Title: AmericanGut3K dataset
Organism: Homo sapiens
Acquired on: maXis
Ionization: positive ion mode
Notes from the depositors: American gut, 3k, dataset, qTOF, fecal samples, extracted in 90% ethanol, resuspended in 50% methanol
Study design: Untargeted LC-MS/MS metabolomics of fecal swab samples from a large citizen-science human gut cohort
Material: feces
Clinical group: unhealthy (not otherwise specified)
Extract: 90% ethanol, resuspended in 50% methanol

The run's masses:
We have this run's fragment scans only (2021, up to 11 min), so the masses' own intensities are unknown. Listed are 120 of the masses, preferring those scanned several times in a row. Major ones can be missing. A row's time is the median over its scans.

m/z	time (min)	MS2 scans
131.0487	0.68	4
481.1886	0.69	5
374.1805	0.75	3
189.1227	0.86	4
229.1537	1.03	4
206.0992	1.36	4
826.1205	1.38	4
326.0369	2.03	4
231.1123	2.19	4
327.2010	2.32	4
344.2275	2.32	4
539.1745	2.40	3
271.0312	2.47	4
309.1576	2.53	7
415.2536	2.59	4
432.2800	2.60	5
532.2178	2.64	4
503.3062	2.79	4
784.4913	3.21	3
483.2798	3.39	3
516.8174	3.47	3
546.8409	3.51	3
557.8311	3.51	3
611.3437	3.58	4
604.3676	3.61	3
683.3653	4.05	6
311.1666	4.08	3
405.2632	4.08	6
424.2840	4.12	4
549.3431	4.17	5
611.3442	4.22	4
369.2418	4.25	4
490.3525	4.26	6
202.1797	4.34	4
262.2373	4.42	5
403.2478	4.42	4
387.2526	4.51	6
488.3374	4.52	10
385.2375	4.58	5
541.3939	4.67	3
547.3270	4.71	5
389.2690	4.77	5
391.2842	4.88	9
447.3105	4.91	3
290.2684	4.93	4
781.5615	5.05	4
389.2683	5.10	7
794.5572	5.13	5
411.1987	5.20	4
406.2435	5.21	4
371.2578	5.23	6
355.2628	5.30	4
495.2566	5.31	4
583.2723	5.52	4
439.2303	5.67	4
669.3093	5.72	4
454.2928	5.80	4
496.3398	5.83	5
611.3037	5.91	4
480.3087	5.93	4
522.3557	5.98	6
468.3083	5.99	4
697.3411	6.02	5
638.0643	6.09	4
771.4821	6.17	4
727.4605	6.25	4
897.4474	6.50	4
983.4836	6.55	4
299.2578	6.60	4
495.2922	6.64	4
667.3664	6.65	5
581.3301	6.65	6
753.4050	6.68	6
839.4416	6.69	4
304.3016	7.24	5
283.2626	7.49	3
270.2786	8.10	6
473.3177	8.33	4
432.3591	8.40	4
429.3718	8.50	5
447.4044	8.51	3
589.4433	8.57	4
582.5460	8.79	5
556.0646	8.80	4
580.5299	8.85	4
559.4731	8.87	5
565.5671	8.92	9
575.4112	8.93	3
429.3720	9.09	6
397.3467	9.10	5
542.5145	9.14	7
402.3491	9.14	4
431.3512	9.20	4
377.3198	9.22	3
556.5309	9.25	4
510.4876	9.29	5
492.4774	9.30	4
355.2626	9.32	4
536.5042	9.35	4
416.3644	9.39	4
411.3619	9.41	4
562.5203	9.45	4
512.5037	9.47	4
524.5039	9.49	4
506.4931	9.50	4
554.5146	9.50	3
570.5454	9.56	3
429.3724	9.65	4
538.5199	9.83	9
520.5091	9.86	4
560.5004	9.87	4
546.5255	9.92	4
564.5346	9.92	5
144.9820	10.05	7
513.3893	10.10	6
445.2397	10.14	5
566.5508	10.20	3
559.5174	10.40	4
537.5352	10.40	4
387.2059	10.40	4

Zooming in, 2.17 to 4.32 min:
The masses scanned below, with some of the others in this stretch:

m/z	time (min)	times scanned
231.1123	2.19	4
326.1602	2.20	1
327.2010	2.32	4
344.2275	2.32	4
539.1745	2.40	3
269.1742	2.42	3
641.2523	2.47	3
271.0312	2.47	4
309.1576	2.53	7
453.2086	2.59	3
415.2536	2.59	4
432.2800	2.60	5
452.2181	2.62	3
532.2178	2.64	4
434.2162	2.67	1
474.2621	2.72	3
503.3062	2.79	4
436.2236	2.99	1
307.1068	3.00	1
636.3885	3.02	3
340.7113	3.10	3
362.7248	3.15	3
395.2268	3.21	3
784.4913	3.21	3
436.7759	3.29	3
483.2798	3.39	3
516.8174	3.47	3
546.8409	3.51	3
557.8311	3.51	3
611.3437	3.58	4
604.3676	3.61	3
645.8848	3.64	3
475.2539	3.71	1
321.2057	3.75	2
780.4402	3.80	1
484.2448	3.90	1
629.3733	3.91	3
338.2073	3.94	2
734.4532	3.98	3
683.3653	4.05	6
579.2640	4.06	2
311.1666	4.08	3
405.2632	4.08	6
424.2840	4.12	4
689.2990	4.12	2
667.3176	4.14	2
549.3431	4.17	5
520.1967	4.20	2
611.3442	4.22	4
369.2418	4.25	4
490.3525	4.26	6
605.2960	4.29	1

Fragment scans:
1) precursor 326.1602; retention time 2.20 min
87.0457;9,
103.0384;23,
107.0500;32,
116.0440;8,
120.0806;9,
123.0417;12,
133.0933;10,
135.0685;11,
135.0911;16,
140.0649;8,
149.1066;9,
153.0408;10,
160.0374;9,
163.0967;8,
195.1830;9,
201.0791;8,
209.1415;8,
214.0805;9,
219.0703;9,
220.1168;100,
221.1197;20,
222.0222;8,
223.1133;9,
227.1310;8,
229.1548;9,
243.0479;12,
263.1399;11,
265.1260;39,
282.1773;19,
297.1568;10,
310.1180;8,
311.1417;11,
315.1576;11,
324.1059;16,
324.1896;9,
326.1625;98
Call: By mass alone: 149.1066 C9H13N2+, 135.0911 C8H11N2+, 120.0806 C8H10N+, 103.0384 C4H7O3+.

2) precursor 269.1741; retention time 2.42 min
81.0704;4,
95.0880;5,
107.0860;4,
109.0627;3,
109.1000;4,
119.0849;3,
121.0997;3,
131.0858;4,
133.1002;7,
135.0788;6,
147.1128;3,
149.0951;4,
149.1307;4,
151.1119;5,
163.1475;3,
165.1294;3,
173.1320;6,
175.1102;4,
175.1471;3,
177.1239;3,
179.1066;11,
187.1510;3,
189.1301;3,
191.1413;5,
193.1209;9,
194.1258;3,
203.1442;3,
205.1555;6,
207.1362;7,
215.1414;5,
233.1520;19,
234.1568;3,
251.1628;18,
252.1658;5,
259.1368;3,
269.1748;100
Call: C15H25O4+; most likely C15H24O4 as [M+H]+. No structure assigned. Estimated probability 0.86.
Chance of each structure for C15H24O4 [M+H]+: 10% Deoxydihydro-artemisinin, CC1CCC2C(C)C(O)OC3OC4(C)CCC1C32O4 | 3% CC1CCC2C(C)COC3OC4(C)CCC1C32OO4 | 87% something else
Peak formulas, by exact mass: 81.0704: C6H9+ | 107.0860: C8H11+ | 109.1000: C8H13+ | 119.0849: C9H11+ | 131.0858: C10H11+ | 133.1002: C10H13+ | 149.0951: C10H13O+ | 151.1119: C10H15O+ | 163.1475: C12H19+ | 173.1320: C13H17+ | 175.1471: C13H19+ loss of C2H6O4 | 179.1066: C11H15O2+ loss of C4H10O2 | 193.1209: C12H17O2+ loss of C3H8O2 | 215.1414: C15H19O+ loss of 3 H2O | 233.1520: C15H21O2+ loss of 2 H2O | 251.1628: C15H23O3+ loss of H2O | 269.1748: C15H25O4+ precursor

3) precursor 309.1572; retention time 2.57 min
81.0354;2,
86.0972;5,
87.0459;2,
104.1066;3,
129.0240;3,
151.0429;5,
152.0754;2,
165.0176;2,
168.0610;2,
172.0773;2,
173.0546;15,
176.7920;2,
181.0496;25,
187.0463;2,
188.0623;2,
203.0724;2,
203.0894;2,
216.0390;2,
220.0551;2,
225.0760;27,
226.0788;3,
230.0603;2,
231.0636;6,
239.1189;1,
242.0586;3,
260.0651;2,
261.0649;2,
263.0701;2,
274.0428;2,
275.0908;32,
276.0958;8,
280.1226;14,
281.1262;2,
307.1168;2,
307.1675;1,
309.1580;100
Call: By mass alone: 104.1066 C5H14NO+.

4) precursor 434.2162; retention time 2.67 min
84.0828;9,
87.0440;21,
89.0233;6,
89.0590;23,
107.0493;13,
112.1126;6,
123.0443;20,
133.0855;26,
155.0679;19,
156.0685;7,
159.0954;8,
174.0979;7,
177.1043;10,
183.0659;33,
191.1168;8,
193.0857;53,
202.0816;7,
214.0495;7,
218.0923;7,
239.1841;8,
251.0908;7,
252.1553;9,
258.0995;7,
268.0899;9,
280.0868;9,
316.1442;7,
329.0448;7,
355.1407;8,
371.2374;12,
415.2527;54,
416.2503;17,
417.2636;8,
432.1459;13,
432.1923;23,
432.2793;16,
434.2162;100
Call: By mass alone: 133.0855 C6H13O3+, 123.0443 C7H7O2+, 107.0493 C7H7O+, 89.0590 C4H9O2+, 89.0233 C3H5O3+, 87.0440 C4H7O2+. Often a marker: 133.0855 (polyethylene glycol unit), 89.0590 (polyethylene glycol unit); isomers are possible.

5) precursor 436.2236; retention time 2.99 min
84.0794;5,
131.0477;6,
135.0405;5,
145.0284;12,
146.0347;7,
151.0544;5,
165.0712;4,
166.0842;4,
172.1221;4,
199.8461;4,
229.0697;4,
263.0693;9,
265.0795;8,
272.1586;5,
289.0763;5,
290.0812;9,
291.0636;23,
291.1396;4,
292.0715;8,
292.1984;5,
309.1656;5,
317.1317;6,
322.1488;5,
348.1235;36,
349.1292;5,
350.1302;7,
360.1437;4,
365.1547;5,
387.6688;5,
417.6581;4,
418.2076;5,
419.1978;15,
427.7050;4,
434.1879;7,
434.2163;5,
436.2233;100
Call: Tentative composition C25H30N3O4+.

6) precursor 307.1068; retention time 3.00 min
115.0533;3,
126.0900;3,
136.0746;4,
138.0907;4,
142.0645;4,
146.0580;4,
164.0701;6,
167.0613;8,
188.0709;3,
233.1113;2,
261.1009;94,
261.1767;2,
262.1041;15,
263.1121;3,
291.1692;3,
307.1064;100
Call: C18H15N2O3+; most likely C18H14N2O3 as [M+H]+. No structure assigned. Estimated probability 0.89.
Peak formulas, by exact mass: 136.0746: C8H10NO+ | 164.0701: C9H10NO2+ | 261.1009: C17H13N2O+ loss of CH2O2 | 307.1064: C18H15N2O3+ precursor

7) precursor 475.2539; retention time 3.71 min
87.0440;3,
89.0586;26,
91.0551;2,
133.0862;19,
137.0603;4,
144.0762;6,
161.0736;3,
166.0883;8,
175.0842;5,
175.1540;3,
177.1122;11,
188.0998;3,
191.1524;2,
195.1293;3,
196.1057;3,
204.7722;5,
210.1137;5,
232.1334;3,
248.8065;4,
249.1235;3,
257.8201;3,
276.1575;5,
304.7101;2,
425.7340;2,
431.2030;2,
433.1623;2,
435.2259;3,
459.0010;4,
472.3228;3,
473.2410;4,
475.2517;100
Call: By mass alone: 144.0762 C5H10N3O2+, 133.0862 C6H13O3+, 87.0440 C4H7O2+. Often a marker: 133.0862 (polyethylene glycol unit); isomers are possible.

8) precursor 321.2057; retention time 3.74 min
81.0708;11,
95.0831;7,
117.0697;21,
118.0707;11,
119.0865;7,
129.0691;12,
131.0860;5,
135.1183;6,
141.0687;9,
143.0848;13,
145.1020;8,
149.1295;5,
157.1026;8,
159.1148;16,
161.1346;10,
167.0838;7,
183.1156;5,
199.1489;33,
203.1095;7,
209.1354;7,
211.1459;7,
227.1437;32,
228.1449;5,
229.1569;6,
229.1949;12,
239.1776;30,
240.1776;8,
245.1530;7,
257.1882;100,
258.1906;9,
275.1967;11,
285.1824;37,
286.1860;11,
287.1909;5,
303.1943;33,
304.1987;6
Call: Composition C19H29O4+; not identified further. Another ion of the same compound would help confirm this. Estimated probability 0.93.
Peak formulas, by exact mass: 117.0697: C9H9+ | 129.0691: C10H9+ | 131.0860: C10H11+ | 141.0687: C11H9+ | 143.0848: C11H11+ | 229.1569: C16H21O+ loss of C3H8O3 | 229.1949: C17H25+ loss of C2H4O4 | 239.1776: C18H23+ | 245.1530: C16H21O2+ loss of C3H8O2 | 257.1882: C18H25O+ loss of CH2O2 + H2O | 303.1943: C19H27O3+ loss of H2O

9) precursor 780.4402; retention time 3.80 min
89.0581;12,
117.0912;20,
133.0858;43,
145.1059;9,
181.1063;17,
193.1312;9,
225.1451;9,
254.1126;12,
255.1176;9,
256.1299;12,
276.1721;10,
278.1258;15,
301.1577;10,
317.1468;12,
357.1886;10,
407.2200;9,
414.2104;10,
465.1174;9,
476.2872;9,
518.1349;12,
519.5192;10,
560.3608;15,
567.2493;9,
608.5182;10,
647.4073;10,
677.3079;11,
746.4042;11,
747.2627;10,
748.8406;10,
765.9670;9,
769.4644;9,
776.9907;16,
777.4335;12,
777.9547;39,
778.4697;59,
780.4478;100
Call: By mass alone: 133.0858 C6H13O3+, 117.0912 C6H13O2+. Often a marker: 133.0858 (polyethylene glycol unit); isomers are possible.

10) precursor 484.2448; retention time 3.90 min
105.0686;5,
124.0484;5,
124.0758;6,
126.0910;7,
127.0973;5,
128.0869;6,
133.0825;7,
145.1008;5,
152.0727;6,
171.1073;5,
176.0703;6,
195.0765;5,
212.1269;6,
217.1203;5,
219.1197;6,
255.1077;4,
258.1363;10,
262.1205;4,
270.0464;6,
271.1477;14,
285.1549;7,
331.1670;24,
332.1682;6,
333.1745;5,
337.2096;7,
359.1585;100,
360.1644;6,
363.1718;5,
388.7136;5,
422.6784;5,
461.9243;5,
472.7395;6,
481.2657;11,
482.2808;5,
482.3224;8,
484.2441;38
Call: Tentative composition C26H34N3O6+. Estimated probability 0.89. Likely class: Tetrapyrroles and derivatives. This scan alone may not settle the call.
Peak formulas, by exact mass: 105.0686: C8H9+ | 124.0758: C7H10NO+ | 126.0910: C7H12NO+ | 145.1008: C11H13+ | 176.0703: C10H10NO2+ | 195.0765: C9H11N2O3+ | 212.1269: C11H18NO3+ | 258.1363: C15H18N2O2+• | 262.1205: C18H16NO+ | 271.1477: C21H19+ | 337.2096: C18H29N2O4+ | 359.1585: C19H23N2O5+ | 484.2441: C26H34N3O6+ precursor

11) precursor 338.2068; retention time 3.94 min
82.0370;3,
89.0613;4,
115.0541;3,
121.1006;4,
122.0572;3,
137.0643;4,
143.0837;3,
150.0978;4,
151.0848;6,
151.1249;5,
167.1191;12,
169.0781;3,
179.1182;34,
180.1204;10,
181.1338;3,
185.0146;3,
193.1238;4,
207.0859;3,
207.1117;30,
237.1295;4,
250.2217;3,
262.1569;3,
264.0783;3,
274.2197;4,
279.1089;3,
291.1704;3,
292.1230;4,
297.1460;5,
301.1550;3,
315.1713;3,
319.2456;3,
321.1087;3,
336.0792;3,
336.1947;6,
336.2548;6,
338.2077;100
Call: Tentative composition C17H28N3O4+.

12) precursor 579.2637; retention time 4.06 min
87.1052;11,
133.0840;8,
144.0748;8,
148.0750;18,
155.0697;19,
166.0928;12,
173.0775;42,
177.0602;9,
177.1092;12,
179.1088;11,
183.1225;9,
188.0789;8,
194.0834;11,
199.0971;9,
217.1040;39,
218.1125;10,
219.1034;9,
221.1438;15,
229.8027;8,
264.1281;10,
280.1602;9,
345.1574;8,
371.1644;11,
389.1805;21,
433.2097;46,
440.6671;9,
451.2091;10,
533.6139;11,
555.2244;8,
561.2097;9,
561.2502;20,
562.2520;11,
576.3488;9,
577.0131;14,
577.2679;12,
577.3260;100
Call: Tentative composition C26H43O14+. This scan alone may not settle the call. Much of the strong signal is not assigned to this ion.

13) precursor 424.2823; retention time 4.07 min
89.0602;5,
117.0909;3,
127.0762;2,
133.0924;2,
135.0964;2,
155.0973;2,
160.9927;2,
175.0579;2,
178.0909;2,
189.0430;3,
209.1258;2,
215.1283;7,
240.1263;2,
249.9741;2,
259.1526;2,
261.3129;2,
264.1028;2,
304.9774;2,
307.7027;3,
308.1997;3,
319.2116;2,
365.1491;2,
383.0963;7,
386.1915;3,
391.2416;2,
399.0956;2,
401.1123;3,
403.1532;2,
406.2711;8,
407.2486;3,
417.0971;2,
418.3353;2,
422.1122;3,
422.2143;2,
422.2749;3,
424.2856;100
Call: Precursor loses H2O to 406.2711. By mass alone: 117.0909 C6H13O2+, 89.0602 C4H9O2+. Often a marker: 89.0602 (polyethylene glycol unit); isomers are possible.

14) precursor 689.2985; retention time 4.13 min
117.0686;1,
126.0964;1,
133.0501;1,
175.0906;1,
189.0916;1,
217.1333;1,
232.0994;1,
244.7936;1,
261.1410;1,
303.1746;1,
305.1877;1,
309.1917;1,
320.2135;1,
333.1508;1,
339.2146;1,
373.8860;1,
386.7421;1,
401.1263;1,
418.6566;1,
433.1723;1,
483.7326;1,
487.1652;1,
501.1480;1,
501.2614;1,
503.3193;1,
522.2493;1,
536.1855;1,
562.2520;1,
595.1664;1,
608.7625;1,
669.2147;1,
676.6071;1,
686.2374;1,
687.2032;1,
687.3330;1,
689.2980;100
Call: Composition C30H50NaO16+; not identified further. Another ion of the same compound would help confirm this.

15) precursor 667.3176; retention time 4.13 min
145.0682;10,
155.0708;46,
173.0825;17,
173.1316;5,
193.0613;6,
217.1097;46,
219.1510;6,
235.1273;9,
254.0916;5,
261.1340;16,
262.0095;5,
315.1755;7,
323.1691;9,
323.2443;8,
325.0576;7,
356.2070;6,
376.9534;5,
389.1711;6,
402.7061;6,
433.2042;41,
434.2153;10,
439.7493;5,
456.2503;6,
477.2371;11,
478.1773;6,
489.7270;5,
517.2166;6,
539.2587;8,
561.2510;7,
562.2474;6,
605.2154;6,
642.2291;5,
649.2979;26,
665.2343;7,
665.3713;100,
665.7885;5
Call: Composition C30H51O16+; not identified further. This scan alone may not settle the call.

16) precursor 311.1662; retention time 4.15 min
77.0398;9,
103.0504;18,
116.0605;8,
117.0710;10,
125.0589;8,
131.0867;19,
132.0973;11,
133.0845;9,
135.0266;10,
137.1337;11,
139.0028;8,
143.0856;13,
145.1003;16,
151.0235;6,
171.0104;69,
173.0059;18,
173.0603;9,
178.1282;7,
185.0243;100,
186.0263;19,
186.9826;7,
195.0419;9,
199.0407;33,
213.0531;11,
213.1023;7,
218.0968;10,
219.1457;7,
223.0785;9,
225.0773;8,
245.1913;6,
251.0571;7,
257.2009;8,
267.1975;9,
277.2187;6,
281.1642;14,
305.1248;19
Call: Tentative composition C17H27O3S+. This scan alone may not settle the call.

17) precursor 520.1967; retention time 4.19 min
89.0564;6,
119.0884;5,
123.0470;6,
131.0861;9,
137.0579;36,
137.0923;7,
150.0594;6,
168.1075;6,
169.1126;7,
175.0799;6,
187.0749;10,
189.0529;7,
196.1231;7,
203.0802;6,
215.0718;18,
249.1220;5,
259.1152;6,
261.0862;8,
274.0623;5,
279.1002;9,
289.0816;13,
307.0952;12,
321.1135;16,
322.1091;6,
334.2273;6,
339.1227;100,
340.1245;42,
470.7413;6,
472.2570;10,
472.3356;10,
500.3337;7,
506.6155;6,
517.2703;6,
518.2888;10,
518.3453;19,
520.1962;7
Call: Tentative composition C29H30NO8+. Estimated probability 0.57.
Peak formulas, by exact mass: 131.0861: C10H11+ | 187.0749: C12H11O2+ | 215.0718: C16H9N+• | 279.1002: C18H15O3+ | 307.0952: C19H15O4+ | 321.1135: C23H15NO+• | 339.1227: C20H19O5+ | 520.1962: C29H30NO8+ precursor

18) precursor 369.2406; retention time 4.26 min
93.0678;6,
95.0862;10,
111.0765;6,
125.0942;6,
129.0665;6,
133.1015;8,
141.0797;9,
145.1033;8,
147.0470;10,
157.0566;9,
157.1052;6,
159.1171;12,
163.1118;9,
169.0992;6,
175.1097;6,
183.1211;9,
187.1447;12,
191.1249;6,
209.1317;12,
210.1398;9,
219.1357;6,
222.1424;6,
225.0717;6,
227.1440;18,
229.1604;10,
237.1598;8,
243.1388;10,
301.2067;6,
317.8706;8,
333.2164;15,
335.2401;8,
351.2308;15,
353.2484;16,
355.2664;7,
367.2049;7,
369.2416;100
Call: Composition C24H33O3+; not identified further. This scan alone may not settle the call.

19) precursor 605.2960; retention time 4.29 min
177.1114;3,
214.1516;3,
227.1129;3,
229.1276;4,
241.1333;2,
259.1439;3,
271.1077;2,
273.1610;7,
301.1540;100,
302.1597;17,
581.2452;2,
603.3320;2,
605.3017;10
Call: Composition C33H41N4O7+; not identified further. Estimated probability 0.96. Likely class: Tetrapyrroles and derivatives.
Peak formulas, by exact mass: 301.1540: C17H21N2O3+ | 605.3017: C33H41N4O7+ precursor

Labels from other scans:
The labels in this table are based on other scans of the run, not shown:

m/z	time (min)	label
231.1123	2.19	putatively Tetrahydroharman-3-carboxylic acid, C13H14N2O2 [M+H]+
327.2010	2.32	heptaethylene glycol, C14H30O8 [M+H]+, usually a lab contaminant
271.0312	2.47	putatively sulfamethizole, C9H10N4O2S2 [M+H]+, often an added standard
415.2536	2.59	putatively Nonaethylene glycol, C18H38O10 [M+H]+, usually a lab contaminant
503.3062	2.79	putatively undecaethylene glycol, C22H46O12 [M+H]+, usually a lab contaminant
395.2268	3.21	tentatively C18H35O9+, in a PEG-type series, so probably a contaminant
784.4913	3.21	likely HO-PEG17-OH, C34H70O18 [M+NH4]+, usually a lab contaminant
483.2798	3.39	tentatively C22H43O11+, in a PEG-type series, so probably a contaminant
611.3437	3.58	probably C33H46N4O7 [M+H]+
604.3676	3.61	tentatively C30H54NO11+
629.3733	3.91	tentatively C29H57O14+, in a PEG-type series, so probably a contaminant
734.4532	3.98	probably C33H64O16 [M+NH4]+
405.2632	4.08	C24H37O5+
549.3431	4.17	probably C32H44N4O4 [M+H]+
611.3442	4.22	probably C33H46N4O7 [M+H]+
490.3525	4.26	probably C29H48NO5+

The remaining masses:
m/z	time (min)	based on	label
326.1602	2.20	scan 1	unknown
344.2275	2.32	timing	probably [M+NH4]+ of the molecule that gives 327.2010 (heptaethylene glycol), usually a lab contaminant
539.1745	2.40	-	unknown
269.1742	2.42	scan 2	probably C15H24O4 [M+H]+
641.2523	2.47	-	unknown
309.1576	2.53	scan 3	unknown
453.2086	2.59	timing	probably [M+K]+ of the molecule that gives 415.2536 (putatively Nonaethylene glycol), usually a lab contaminant
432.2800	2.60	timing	probably [M+NH4]+ of the molecule that gives 415.2536 (putatively Nonaethylene glycol), usually a lab contaminant
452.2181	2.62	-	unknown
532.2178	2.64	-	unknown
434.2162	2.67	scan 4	unknown
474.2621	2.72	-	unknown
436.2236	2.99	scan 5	tentatively C25H30N3O4+
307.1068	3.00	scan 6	probably C18H14N2O3 [M+H]+
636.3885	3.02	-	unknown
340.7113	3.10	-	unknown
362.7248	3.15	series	probably an ethoxylated polymer, in a series 44.026 Da apart in neutral mass
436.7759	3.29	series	probably an ethoxylated polymer, in a series 44.026 Da apart in neutral mass
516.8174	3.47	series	probably an ethoxylated polymer, in a series 44.026 Da apart in neutral mass
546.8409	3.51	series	probably an ethoxylated polymer, in a series 44.026 Da apart in neutral mass
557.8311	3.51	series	probably an ethoxylated polymer, in a series 44.026 Da apart in neutral mass
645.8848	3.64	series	probably an ethoxylated polymer, in a series 44.026 Da apart in neutral mass
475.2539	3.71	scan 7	unknown
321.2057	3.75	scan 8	probably C19H29O4+
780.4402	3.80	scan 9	unknown
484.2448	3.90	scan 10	tentatively C26H34N3O6+
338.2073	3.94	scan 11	tentatively C17H28N3O4+
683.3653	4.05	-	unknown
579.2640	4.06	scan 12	tentatively C26H43O14+ (the spectrum may be mixed)
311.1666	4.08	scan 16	tentatively C17H27O3S+
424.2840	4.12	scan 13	unknown
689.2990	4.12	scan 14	probably C30H50NaO16+
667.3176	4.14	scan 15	probably C30H51O16+
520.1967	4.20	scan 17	tentatively C29H30NO8+
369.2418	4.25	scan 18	probably C24H33O3+
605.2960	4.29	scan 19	C33H41N4O7+

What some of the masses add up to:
- At 2.32 min, 2 masses probably come from one molecule, heptaethylene glycol (C14H30O8), usually a lab contaminant: 327.2010 [M+H]+ and 344.2275 [M+NH4]+.
- At 2.59 min, 3 masses probably come from one molecule, putatively Nonaethylene glycol (C18H38O10), usually a lab contaminant: 415.2536 [M+H]+, 432.2800 [M+NH4]+ and 453.2086 [M+K]+.